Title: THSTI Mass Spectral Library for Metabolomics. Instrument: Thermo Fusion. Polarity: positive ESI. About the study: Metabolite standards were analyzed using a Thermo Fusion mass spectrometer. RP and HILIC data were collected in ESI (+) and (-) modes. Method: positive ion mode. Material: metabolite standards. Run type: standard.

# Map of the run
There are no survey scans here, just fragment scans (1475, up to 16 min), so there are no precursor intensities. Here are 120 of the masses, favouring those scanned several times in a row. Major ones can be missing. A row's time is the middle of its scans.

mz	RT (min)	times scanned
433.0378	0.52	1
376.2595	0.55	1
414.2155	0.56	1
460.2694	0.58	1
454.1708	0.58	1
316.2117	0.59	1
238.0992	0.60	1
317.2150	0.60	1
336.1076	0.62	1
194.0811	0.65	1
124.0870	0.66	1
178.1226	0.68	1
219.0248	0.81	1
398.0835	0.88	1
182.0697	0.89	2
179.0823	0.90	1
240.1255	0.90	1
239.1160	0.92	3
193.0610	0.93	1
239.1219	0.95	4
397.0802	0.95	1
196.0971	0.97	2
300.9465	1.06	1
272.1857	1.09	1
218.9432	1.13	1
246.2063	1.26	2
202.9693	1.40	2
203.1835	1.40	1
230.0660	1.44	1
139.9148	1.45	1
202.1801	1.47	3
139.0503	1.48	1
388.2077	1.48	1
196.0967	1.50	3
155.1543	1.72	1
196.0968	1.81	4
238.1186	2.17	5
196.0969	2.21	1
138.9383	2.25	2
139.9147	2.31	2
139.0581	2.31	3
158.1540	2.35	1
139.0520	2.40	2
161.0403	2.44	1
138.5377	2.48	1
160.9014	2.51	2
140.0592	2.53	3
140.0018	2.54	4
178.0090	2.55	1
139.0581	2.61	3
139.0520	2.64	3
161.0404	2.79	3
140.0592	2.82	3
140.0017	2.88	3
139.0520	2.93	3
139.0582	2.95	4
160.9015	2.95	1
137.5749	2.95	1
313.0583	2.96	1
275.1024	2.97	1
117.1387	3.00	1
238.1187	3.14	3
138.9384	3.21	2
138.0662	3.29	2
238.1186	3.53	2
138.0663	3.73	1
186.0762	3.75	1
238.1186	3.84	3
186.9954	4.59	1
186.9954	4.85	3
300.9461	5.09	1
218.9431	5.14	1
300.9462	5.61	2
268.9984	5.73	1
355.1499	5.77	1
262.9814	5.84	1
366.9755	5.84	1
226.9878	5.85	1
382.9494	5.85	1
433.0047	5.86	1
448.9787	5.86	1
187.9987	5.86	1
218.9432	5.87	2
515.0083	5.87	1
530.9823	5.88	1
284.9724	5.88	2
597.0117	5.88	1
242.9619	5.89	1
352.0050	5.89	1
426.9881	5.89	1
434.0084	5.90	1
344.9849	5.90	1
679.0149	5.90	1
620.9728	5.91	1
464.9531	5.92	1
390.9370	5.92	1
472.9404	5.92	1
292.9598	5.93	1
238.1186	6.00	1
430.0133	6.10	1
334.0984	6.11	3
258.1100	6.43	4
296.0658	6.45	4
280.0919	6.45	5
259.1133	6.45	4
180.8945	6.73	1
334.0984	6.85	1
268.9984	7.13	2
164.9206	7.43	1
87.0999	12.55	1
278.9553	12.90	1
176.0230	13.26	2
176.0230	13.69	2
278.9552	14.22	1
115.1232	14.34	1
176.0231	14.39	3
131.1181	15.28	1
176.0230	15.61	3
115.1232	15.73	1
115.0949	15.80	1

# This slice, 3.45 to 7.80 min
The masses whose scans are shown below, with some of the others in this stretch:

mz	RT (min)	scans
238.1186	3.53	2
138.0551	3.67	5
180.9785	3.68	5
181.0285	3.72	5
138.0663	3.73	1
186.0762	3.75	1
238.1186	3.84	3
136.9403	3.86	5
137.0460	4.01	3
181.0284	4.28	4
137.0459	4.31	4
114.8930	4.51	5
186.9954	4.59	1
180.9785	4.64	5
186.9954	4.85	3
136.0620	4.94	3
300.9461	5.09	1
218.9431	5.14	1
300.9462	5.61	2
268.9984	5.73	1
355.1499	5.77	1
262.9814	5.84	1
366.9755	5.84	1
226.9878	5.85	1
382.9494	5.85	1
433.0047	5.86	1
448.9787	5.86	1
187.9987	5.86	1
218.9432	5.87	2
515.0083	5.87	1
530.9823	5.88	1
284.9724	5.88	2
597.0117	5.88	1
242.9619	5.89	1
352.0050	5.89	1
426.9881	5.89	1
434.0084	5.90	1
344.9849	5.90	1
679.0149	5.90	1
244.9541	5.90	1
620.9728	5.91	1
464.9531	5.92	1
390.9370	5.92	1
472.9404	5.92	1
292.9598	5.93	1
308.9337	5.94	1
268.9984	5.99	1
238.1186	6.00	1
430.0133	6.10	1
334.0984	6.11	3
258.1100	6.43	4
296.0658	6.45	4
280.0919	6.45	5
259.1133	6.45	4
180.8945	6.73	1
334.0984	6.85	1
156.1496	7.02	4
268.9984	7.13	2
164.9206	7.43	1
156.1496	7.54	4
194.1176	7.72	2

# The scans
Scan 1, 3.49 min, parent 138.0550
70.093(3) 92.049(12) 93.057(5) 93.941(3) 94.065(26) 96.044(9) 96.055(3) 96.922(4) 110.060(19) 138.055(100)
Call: The ion is C7H8NO2+. Estimated probability 1.00. Class: Pyridines and derivatives.
Fragment ions:
92.049: C6H6N+ (loss of CH2O2)
93.057: C6H7N+•
94.065: C6H8N+ (loss of CO2)
96.044: C5H6NO+ (loss of C2H2O)
110.060: C6H8NO+ (loss of CO)
138.055: C7H8NO2+ (precursor)

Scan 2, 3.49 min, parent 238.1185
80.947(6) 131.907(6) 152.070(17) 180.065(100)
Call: Ion formula probably C11H16N3O3+. Estimated probability 0.52.
Fragment ions:
152.070: C8H10NO2+ (loss of C3H6N2O)
180.065: C9H10NO3+ (loss of C2H6N2)

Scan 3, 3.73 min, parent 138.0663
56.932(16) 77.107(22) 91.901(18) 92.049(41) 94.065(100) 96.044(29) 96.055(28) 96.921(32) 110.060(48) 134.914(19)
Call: The ion is C6H8N3O+.

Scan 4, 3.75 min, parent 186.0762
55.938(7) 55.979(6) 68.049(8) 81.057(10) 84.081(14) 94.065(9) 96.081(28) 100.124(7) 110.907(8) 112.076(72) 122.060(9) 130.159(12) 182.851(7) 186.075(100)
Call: Ion C8H12NO4+, likely [M+H]+ of C8H11NO4; structure open. Estimated probability 0.91.
Fragment ions:
68.049: C4H6N+
84.081: C5H10N+
94.065: C6H8N+ (loss of C2H4O4)
96.081: C6H10N+ (loss of C2H2O4)
112.076: C6H10NO+ (loss of C2H2O3)
122.060: C7H8NO+ (loss of CH2O2 + H2O)
186.075: C8H12NO4+ (precursor)

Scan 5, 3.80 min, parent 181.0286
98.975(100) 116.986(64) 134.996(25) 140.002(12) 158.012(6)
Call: Probably not a sample metabolite as such: calcium adduct ion, CaC6H9N2O2+. Estimated probability 0.89.

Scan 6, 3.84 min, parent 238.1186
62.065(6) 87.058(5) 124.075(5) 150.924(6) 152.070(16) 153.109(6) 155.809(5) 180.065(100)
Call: Ion formula probably C11H16N3O3+. Estimated probability 0.60.
Fragment ions:
124.075: C7H10NO+
152.070: C8H10NO2+ (loss of C3H6N2O)
180.065: C9H10NO3+ (loss of C2H6N2)

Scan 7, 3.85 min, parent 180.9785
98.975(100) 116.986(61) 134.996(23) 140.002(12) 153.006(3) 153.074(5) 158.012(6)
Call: Reads as inorganic or metal-containing ion. Estimated probability 0.80.

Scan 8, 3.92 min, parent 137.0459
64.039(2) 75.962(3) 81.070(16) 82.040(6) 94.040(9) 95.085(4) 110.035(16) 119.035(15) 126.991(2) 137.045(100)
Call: [M+H]+ of C5H4N4O; best candidate, uncertain: Hypoxanthine, Oc1ncnc2nc[nH]c12. Estimated probability 0.67. Class: Imidazopyrimidines.
Fragment ions:
82.040: C3H4N3+ (loss of C2HNO)
94.040: C4H4N3+ (loss of HNCO)
110.035: C4H4N3O+ (loss of HCN)
119.035: C5H3N4+ (loss of H2O)
137.045: C5H5N4O+ (precursor)
Structure candidates for C5H4N4O [M+H]+, most likely first:
Hypoxanthine, Oc1ncnc2nc[nH]c12: 67%
Allopurinol, Oc1ncnc2n[nH]cc12: 7%
not listed: 26%

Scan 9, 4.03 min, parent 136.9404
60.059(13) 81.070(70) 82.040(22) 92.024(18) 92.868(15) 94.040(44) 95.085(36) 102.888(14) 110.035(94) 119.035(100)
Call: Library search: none. No confident formula.

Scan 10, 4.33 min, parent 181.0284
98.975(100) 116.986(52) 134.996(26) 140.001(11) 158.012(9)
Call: Probably not a sample metabolite as such: calcium adduct ion, CaC6H9N2O2+. Estimated probability 0.89.

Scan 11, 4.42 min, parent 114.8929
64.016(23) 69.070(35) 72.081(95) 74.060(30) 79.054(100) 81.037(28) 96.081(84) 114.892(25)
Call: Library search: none. No confident formula.

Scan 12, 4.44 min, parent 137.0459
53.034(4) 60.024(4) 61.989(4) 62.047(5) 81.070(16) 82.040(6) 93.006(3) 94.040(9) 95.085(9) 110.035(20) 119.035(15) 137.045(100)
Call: [M+H]+ of C5H4N4O; best candidate, uncertain: Hypoxanthine, Oc1ncnc2nc[nH]c12. Estimated probability 0.66.
Fragment ions:
82.040: C3H4N3+ (loss of C2HNO)
94.040: C4H4N3+ (loss of HNCO)
110.035: C4H4N3O+ (loss of HCN)
119.035: C5H3N4+ (loss of H2O)
137.045: C5H5N4O+ (precursor)
Structure candidates for C5H4N4O [M+H]+, most likely first:
Hypoxanthine, Oc1ncnc2nc[nH]c12: 66%
Allopurinol, Oc1ncnc2n[nH]cc12: 7%
not listed: 27%

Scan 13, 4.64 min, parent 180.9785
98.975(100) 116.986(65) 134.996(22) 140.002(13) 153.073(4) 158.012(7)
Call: Reads as inorganic or metal-containing ion. Estimated probability 0.80.

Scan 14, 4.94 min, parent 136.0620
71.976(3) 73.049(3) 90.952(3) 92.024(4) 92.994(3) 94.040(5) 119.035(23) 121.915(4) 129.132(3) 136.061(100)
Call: The ion is C5H6N5+. Estimated probability 0.98. Class: Imidazopyrimidines. A better scan would help confirm this.
Fragment ions:
92.024: C4H2N3+ (loss of CH4N2)
94.040: C4H4N3+ (loss of CH2N2)
119.035: C5H3N4+ (loss of NH3)
136.061: C5H6N5+ (precursor)

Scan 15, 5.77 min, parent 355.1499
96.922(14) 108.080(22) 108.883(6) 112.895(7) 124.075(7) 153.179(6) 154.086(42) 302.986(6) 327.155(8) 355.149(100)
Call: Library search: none. No confident formula. Neutral losses: CO to 327.155. Low-mass fragments fit 154.086 C8H12NO2+, 124.075 C7H10NO+, 108.080 C7H10N+.

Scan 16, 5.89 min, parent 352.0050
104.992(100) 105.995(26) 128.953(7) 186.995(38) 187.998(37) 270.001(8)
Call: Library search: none. Tentative formulas, best first: C9H16NNaO6PS2+ 0.12.

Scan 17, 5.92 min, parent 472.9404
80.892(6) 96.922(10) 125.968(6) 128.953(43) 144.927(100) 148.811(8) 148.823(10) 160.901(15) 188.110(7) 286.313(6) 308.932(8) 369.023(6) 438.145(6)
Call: Reads as inorganic or metal-containing ion. Estimated probability 0.80.

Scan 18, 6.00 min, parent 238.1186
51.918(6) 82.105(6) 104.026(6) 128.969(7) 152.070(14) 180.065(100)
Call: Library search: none. Tentative formulas, best first: C11H16N3O3+ 0.44. Low-mass fragments fit 152.070 C8H10NO2+.

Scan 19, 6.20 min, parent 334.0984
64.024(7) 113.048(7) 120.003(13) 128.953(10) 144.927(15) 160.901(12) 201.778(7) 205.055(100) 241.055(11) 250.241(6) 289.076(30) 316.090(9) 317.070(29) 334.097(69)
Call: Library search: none. Tentative formulas, best first: C12H21N3O4PS+ 0.11. Neutral losses: CH3NO to 289.076, C5H7NO3 to 205.055.

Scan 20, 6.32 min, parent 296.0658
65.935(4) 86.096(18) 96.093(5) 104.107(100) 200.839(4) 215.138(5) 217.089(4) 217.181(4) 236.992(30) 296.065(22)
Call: Best structure, with high confidence: Glycero-3-phosphocholine, C[N+](C)(C)CCOP(=O)([O-])OCC(O)CO (C8H20NO6P, [M+K]+). Estimated probability 0.94. Class: Glycerophospholipids.
Fragment ions:
86.096: C5H12N+
104.107: C5H14NO+ choline
236.992: C5H11KO6P+ (loss of C3H9N)
296.065: C8H20KNO6P+ (precursor)
Structure candidates for C8H20NO6P [M+K]+, most likely first:
Glycero-3-phosphocholine, C[N+](C)(C)CCOP(=O)([O-])OCC(O)CO: 94%
not listed: 6%

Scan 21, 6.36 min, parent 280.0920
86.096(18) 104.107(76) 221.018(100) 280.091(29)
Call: Elutes with scan 20, and together they fit one molecule, C8H20NO6P, as [M+K]+ there and [M+Na]+ here. Best structure, with high confidence: Glycero-3-phosphocholine, C[N+](C)(C)CCOP(=O)([O-])OCC(O)CO (C8H20NO6P, [M+Na]+). Estimated probability 0.98. Class: Glycerophospholipids.
Fragment ions:
86.096: C5H12N+
104.107: C5H14NO+ choline
221.018: C5H11NaO6P+ (loss of C3H9N)
280.091: C8H20NNaO6P+ (precursor)
Structure candidates for C8H20NO6P [M+Na]+, most likely first:
Glycero-3-phosphocholine, C[N+](C)(C)CCOP(=O)([O-])OCC(O)CO: 98%
not listed: 2%

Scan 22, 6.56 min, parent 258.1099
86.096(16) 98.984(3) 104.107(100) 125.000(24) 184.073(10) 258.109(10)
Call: This mass peaks at the same time as that of scan 20, and the two masses fit one molecule, C8H20NO6P, as [M+K]+ there and [M+H]+ here. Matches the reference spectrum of Glycero-3-phosphocholine. Formula C8H20NO6P, ion [M+H]+, structure C[N+](C)(C)CCOP(=O)([O-])OCC(O)CO.
Fragment ions:
86.096: C5H12N+
98.984: H4O4P+
104.107: C5H14NO+
125.000: C2H6O4P+
184.073: C5H15NO4P+ (loss of C3H6O2)
258.109: C8H21NO6P+ (precursor)

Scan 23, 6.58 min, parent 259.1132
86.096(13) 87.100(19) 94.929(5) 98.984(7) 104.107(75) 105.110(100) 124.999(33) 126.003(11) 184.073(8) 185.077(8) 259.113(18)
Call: The ion is C8H21NO6P+. What was isolated is the M+1 isotope of that ion.

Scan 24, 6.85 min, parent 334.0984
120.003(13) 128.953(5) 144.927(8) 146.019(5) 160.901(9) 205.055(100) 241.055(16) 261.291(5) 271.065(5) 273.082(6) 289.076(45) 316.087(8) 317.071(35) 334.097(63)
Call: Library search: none. Tentative formulas, best first: C12H21N3O4PS+ 0.30; C17H17N3NaOS+ 0.20. Neutral losses: NH3 to 317.071, CH3NO to 289.076, C5H7NO3 to 205.055.

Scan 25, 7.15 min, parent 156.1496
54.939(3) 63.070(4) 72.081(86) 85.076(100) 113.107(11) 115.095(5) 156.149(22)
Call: Ion C8H18N3+, likely [M+H]+ of C8H17N3; structure open. Estimated probability 0.93.
Fragment ions:
72.081: C4H10N+ (loss of C4H8N2)
85.076: C4H9N2+ (loss of C4H9N)
113.107: C6H13N2+ (loss of C2H5N)
156.149: C8H18N3+ (precursor)

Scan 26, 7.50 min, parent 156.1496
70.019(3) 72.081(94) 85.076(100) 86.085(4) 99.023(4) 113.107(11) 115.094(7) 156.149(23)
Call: Ion C8H18N3+, likely [M+H]+ of C8H17N3; structure open. Estimated probability 0.93.
Fragment ions:
72.081: C4H10N+ (loss of C4H8N2)
85.076: C4H9N2+ (loss of C4H9N)
113.107: C6H13N2+ (loss of C2H5N)
156.149: C8H18N3+ (precursor)

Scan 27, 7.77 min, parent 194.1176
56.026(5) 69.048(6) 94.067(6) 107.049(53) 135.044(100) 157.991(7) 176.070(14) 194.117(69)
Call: The ion is C11H16NO2+. Estimated probability 0.99.
Fragment ions:
107.049: C7H7O+ (loss of C4H9NO)
135.044: C8H7O2+ (loss of C3H9N)
194.117: C11H16NO2+ (precursor)

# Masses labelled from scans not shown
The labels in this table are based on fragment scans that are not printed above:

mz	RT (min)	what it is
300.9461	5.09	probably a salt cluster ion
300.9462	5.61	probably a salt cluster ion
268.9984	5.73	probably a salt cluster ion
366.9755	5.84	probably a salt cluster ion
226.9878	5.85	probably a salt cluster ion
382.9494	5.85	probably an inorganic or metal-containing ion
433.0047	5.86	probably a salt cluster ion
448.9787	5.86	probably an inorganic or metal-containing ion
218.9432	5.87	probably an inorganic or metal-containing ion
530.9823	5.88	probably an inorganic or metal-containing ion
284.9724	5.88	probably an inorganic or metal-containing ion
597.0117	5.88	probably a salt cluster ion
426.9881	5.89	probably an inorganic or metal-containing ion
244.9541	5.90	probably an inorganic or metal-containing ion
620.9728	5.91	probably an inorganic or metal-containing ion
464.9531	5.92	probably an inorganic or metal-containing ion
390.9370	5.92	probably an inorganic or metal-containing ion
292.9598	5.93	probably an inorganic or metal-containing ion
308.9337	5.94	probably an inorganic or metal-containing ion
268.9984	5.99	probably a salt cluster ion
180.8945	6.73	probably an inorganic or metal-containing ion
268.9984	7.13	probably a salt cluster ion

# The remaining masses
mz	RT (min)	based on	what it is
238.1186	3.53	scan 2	tentatively C11H16N3O3+
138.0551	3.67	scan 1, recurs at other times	C7H8NO2+ (perhaps background, or a peak's tail)
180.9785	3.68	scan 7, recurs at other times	probably an inorganic or metal-containing ion (perhaps background, or a peak's tail)
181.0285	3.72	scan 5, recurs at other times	probably a calcium adduct ion (perhaps background, or a peak's tail)
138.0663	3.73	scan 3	probably C6H8N3O+
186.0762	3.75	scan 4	probably C8H11NO4 [M+H]+
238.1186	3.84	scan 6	tentatively C11H16N3O3+
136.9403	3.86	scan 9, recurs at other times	unlabelled (perhaps background, or a peak's tail)
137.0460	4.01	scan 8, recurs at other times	tentatively Hypoxanthine, C5H4N4O [M+H]+ (perhaps background, or a peak's tail)
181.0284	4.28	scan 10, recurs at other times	probably a calcium adduct ion (perhaps background, or a peak's tail)
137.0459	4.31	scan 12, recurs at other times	tentatively Hypoxanthine, C5H4N4O [M+H]+ (perhaps background, or a peak's tail)
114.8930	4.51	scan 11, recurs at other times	unlabelled (perhaps background, or a peak's tail)
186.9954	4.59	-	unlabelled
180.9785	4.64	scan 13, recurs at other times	probably an inorganic or metal-containing ion (perhaps background, or a peak's tail)
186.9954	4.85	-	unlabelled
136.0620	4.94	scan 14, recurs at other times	probably C5H6N5+ (perhaps background, or a peak's tail)
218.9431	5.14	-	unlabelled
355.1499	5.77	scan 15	unlabelled
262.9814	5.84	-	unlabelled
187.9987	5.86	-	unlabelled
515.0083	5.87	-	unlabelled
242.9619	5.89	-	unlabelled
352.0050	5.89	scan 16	unlabelled
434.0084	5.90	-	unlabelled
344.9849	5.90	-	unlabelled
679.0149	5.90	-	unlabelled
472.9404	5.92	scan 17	probably an inorganic or metal-containing ion
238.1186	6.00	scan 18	unlabelled
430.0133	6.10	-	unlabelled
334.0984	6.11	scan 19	unlabelled
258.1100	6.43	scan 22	putatively Glycero-3-phosphocholine, C8H20NO6P [M+H]+
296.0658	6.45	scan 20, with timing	probably [M+K]+ of the molecule that gives 258.1100 (putatively Glycero-3-phosphocholine)
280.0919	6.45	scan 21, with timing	probably [M+Na]+ of the molecule that gives 258.1100 (putatively Glycero-3-phosphocholine)
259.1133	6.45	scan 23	perhaps an isotope peak of C8H21NO6P+
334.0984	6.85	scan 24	unlabelled
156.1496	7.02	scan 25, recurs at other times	probably C8H17N3 [M+H]+ (perhaps background, or a peak's tail)
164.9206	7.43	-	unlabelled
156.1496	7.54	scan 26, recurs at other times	probably C8H17N3 [M+H]+ (perhaps background, or a peak's tail)
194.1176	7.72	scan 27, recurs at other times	C11H16NO2+ (perhaps background, or a peak's tail)

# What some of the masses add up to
- At 6.43 min, 3 masses probably come from one molecule, putatively Glycero-3-phosphocholine (C8H20NO6P): 258.1100 [M+H]+, 280.0919 [M+Na]+ and 296.0658 [M+K]+.